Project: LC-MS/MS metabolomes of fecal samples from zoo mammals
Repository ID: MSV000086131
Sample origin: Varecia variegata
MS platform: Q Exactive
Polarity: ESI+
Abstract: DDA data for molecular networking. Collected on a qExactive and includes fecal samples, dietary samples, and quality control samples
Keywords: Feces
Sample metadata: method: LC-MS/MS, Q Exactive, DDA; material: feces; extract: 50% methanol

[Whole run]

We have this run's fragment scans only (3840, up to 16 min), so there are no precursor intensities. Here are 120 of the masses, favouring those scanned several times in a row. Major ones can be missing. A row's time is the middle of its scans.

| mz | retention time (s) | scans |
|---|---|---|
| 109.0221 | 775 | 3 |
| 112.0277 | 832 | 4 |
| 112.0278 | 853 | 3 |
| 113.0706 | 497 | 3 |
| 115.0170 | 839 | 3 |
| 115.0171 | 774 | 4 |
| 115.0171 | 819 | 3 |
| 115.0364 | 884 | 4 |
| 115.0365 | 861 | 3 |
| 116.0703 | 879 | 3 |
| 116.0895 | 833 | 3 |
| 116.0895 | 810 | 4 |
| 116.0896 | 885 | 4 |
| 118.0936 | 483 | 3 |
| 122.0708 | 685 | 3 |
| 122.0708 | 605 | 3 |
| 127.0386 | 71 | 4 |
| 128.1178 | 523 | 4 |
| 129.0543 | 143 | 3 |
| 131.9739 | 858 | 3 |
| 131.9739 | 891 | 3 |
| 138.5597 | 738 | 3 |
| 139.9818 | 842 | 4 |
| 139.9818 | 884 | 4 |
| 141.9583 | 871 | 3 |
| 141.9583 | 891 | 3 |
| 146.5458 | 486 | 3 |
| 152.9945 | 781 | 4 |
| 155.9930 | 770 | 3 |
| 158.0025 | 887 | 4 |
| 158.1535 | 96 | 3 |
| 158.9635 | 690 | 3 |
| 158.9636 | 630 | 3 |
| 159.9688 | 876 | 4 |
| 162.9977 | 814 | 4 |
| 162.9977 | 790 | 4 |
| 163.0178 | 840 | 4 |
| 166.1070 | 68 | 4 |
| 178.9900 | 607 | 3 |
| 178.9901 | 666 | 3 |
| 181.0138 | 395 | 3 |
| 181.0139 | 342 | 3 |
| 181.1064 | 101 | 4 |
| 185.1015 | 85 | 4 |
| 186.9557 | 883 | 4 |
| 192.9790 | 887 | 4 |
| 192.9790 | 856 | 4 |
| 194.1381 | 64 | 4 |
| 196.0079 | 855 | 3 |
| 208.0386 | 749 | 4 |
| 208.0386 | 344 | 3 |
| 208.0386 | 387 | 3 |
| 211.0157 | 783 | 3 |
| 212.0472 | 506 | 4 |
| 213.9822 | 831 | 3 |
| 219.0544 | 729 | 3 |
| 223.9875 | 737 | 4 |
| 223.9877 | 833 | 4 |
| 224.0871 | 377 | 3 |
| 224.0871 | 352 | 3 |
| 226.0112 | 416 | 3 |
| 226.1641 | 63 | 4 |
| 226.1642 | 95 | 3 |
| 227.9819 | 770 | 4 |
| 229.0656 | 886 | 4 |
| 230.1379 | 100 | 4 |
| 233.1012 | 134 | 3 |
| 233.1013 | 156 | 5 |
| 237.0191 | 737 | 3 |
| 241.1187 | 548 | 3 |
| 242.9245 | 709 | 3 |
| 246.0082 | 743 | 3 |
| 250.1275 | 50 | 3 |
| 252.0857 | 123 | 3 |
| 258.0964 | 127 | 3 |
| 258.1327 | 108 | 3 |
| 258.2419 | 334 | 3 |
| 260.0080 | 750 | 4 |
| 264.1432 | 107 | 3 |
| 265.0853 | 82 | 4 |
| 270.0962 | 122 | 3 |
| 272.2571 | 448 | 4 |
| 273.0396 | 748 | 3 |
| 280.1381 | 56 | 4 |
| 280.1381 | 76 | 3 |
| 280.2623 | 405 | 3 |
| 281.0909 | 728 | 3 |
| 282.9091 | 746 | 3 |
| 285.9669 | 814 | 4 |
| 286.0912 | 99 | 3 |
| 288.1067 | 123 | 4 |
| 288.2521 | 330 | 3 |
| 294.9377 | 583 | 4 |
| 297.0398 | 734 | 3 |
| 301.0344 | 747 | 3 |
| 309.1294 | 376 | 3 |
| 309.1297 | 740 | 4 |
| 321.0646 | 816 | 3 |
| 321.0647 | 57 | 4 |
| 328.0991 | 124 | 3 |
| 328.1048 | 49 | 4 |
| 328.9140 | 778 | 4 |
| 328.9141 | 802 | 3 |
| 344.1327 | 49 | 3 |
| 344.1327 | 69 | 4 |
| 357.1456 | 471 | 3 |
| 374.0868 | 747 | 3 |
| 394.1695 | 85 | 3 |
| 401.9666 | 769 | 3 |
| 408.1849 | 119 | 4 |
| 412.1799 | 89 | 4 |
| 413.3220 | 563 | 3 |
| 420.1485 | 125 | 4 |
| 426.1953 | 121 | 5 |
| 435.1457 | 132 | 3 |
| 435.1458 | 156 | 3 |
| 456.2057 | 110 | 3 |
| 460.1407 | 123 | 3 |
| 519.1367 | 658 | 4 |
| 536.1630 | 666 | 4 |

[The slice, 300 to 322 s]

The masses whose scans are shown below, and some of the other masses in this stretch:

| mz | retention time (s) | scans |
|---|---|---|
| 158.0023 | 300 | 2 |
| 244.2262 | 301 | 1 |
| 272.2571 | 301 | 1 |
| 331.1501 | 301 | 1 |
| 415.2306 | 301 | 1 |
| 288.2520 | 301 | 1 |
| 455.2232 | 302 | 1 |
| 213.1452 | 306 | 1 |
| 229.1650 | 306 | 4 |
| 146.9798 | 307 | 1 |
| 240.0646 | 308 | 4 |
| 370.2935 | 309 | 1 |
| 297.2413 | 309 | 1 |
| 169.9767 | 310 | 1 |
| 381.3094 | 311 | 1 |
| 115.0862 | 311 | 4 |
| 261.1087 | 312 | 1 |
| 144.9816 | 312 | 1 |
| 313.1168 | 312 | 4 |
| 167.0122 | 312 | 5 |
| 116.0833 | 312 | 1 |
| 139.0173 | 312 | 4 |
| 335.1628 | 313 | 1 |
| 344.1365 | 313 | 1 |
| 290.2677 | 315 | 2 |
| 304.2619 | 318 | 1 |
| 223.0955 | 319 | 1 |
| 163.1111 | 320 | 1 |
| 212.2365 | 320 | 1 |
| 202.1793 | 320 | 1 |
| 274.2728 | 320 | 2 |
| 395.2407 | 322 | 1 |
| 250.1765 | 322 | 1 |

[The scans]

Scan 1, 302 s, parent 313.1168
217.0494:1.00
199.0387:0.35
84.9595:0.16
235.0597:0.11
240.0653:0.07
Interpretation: Tentative composition C17H17N2O4+. Another ion of the same compound would help confirm this. Estimated probability 0.67.
Peaks:
- 240.0653 C14H10NO3+ loss of C3H7NO
- 217.0494 C12H9O4+ loss of C5H8N2
- 199.0387 C12H7O3+

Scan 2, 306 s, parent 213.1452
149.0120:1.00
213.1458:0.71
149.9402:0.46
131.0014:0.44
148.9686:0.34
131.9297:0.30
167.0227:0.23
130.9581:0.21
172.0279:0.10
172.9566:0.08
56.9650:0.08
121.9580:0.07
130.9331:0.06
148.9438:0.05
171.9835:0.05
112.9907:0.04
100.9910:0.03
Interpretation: Likely inorganic or metal-containing ion. A better scan would help confirm this. Estimated probability 0.78.

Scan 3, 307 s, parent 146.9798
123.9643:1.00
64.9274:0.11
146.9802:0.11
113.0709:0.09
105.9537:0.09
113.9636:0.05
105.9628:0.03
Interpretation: Likely inorganic or metal-containing ion. Estimated probability 0.80.

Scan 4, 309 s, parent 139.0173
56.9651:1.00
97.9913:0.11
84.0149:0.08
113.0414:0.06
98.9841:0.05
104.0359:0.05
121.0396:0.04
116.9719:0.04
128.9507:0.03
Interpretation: Probably not a sample metabolite as such: calcium adduct ion, CaC4H7N2O+. Estimated probability 0.92.

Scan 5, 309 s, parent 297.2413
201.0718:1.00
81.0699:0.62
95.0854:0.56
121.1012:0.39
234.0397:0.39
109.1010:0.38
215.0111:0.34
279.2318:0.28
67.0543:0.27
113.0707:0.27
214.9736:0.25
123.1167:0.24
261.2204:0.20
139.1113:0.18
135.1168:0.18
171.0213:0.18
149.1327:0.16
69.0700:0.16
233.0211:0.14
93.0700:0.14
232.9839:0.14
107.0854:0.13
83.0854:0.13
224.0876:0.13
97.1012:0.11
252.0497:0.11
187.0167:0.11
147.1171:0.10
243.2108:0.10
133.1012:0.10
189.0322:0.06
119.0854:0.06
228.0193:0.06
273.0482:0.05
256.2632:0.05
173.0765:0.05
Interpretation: Composition C18H33O3+; not identified further. Estimated probability 1.00.
Peaks:
- 279.2318 C18H31O2+ loss of H2O
- 261.2204 C18H29O+ loss of 2 H2O
- 243.2108 C18H27+ loss of 3 H2O
- 149.1327 C11H17+
- 147.1171 C11H15+
- 139.1113 C9H15O+
- 135.1168 C10H15+
- 133.1012 C10H13+
- 123.1167 C9H15+
- 121.1012 C9H13+
- 119.0854 C9H11+
- 109.1010 C8H13+
- 107.0854 C8H11+
- 97.1012 C7H13+
- 95.0854 C7H11+
- 93.0700 C7H9+
- 83.0854 C6H11+
- 81.0699 C6H9+
- 69.0700 C5H9+
- 67.0543 C5H7+

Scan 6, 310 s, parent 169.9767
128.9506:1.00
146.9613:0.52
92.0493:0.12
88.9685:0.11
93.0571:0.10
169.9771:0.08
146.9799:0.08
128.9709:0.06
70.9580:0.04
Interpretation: Likely inorganic or metal-containing ion. Estimated probability 0.80.

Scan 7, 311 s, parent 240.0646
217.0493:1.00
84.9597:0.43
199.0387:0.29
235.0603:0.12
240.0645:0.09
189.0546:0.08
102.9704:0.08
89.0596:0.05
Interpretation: Probably not a sample metabolite as such: calcium adduct ion, CaC8H14N3O3+. Estimated probability 0.84.

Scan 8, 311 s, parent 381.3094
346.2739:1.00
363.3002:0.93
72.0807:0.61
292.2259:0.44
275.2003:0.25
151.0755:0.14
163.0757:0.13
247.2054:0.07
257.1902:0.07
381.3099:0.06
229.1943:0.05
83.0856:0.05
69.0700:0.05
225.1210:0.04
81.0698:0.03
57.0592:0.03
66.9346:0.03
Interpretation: Ion C22H41N2O3+, likely [M+H]+ of C22H40N2O3; structure open. Estimated probability 0.93.
Peaks:
- 381.3099 C22H41N2O3+ (precursor)
- 363.3002 C22H39N2O2+ loss of H2O
- 346.2739 C22H36NO2+ loss of H2O + NH3
- 247.2054 C17H27O+
- 163.0757 C10H11O2+
- 151.0755 C9H11O2+
- 83.0856 C6H11+
- 72.0807 C4H10N+
- 69.0700 C5H9+

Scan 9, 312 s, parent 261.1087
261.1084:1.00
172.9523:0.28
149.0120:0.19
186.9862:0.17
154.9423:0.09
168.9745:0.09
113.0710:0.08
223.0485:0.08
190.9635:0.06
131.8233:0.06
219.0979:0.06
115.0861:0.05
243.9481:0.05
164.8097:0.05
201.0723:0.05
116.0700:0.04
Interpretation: Neutral losses: C2H2O to 219.0979. Fragments with one fitting formula: 116.0700 C5H10NO2+, 115.0861 C5H11N2O+, 113.0710 C5H9N2O+.

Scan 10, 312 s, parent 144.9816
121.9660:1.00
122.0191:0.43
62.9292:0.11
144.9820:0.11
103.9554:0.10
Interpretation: Likely inorganic or metal-containing ion. Estimated probability 0.80.

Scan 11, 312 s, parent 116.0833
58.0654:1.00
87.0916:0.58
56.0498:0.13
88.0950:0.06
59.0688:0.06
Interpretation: Fragments with one fitting formula: 58.0654 C3H8N+, 56.0498 C3H6N+.

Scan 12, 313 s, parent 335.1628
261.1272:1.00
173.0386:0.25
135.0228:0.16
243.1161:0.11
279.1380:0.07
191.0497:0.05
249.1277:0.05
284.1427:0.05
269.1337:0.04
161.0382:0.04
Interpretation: Tentative composition C22H23O3+. Estimated probability 0.51.
Peaks:
- 279.1380 C19H19O2+ loss of C3H4O
- 261.1272 C19H17O+ loss of C3H6O2
- 249.1277 C18H17O+ loss of C4H6O2
- 243.1161 C19H15+ loss of C3H8O3

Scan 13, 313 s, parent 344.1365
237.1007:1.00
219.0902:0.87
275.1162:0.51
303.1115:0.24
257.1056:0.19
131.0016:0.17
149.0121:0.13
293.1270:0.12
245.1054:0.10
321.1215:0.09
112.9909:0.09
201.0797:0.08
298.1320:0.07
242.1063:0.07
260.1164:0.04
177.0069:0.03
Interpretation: Likely metal adduct ion. Estimated probability 0.73.

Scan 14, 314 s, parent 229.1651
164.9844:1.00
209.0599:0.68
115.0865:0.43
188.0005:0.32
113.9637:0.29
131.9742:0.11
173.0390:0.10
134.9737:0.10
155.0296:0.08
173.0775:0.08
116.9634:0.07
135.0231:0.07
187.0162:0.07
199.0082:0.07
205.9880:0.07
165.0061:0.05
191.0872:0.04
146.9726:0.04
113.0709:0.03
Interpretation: Composition C10H21N4O2+; not identified further. A better scan would help confirm this. Much of the strong signal is not assigned to this ion.

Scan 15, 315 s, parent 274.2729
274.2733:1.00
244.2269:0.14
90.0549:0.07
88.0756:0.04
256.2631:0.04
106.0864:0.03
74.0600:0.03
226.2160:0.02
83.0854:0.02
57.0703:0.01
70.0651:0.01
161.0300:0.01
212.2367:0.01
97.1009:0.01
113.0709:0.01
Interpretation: Ion C16H36NO2+, likely [M+H]+ of C16H35NO2; structure open. Estimated probability 0.80. Class: Organonitrogen compounds.
Peaks:
- 274.2733 C16H36NO2+ (precursor)
- 256.2631 C16H34NO+ loss of H2O
- 244.2269 C14H30NO2+ loss of C2H6
- 226.2160 C14H28NO+
- 212.2367 C14H30N+ loss of C2H6O2
- 106.0864 C4H12NO2+
- 97.1009 C7H13+
- 90.0549 C3H8NO2+
- 88.0756 C4H10NO+
- 83.0854 C6H11+
- 74.0600 C3H8NO+
- 70.0651 C4H8N+
- 57.0703 C4H9+

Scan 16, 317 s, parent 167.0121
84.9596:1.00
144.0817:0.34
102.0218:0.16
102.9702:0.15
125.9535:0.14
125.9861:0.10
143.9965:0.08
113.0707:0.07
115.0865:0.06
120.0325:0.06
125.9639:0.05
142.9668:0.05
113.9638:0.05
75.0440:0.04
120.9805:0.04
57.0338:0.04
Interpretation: Probably not a sample metabolite as such: calcium adduct ion, CaC5H7N2O2+. Estimated probability 0.60.

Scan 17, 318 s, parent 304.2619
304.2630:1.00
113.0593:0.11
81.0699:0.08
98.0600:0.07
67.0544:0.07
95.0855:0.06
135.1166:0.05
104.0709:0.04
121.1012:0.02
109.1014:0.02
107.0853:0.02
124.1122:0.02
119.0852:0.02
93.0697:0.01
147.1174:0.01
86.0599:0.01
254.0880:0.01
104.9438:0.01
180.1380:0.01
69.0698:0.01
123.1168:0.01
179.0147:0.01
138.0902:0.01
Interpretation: Tentative composition C20H34NO+. Estimated probability 0.65.
Peaks:
- 304.2630 C20H34NO+ (precursor)
- 180.1380 C11H18NO+
- 147.1174 C11H15+
- 135.1166 C10H15+
- 124.1122 C8H14N+
- 123.1168 C9H15+
- 121.1012 C9H13+
- 119.0852 C9H11+
- 109.1014 C8H13+
- 107.0853 C8H11+
- 98.0600 C5H8NO+
- 95.0855 C7H11+
- 93.0697 C7H9+
- 86.0599 C4H8NO+
- 81.0699 C6H9+
- 69.0698 C5H9+
- 67.0544 C5H7+

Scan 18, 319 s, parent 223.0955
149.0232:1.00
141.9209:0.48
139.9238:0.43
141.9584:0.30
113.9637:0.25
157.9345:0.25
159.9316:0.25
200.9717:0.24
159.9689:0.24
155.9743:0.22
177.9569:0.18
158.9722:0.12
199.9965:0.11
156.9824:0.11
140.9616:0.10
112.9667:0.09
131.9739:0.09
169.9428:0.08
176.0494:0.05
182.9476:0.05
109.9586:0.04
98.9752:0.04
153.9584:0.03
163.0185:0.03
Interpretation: Ion C12H15O4+, likely [M+H]+ of C12H14O4; structure open. Much of the strong signal is not assigned to this ion.

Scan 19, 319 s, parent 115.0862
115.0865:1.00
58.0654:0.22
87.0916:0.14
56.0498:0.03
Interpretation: [M+H]+ of C5H10N2O; best candidate, uncertain: 1,3-Dimethyl-2-imidazolidinone, CN1CCN(C)C1=O. Estimated probability 0.68.
Possible structures for C5H10N2O [M+H]+ (probability):
- 1,3-Dimethyl-2-imidazolidinone, CN1CCN(C)C1=O 68%
- 1-methylpiperazin-2-one, CN1CCNCC1=O 7%
- something else 25%
Peaks:
- 115.0865 C5H11N2O+ (precursor)
- 87.0916 C4H11N2+ loss of CO
- 58.0654 C3H8N+ loss of C2H3NO
- 56.0498 C3H6N+ loss of C2H5NO

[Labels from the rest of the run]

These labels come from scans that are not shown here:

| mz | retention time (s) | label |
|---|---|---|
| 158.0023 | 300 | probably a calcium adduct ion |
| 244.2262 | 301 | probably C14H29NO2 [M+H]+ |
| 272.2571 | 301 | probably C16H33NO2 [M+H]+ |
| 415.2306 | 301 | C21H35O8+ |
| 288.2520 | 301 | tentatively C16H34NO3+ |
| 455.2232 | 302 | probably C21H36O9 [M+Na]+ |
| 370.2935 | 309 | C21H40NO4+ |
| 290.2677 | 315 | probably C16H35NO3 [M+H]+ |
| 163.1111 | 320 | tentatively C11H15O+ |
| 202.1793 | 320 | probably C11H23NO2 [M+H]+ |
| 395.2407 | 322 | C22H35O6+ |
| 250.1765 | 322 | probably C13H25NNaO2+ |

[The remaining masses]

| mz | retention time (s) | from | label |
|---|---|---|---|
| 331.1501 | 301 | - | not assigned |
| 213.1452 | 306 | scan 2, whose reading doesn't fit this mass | not assigned |
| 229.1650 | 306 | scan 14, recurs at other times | probably C10H21N4O2+ (the spectrum may be mixed) (perhaps background, or a peak's tail) |
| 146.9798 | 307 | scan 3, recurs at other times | probably an inorganic or metal-containing ion (perhaps background, or a peak's tail) |
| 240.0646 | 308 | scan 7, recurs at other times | probably a calcium adduct ion (perhaps background, or a peak's tail) |
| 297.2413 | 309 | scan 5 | C18H33O3+ |
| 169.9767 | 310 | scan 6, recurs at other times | probably an inorganic or metal-containing ion (perhaps background, or a peak's tail) |
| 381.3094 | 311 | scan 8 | probably C22H40N2O3 [M+H]+ |
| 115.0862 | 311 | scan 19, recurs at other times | tentatively 1,3-Dimethyl-2-imidazolidinone, C5H10N2O [M+H]+ (perhaps background, or a peak's tail) |
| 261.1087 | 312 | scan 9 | not assigned |
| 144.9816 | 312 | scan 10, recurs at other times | probably an inorganic or metal-containing ion (perhaps background, or a peak's tail) |
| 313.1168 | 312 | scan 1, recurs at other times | tentatively C17H17N2O4+ (perhaps background, or a peak's tail) |
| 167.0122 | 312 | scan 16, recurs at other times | probably a calcium adduct ion (perhaps background, or a peak's tail) |
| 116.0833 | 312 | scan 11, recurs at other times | not assigned (perhaps background, or a peak's tail) |
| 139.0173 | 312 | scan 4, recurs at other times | probably a calcium adduct ion (perhaps background, or a peak's tail) |
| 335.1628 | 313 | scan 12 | tentatively C22H23O3+ |
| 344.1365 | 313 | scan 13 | probably a metal adduct ion |
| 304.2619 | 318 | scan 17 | tentatively C20H34NO+ |
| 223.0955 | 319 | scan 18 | probably C12H14O4 [M+H]+ (the spectrum may be mixed) |
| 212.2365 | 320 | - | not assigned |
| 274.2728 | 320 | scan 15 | probably C16H35NO2 [M+H]+ |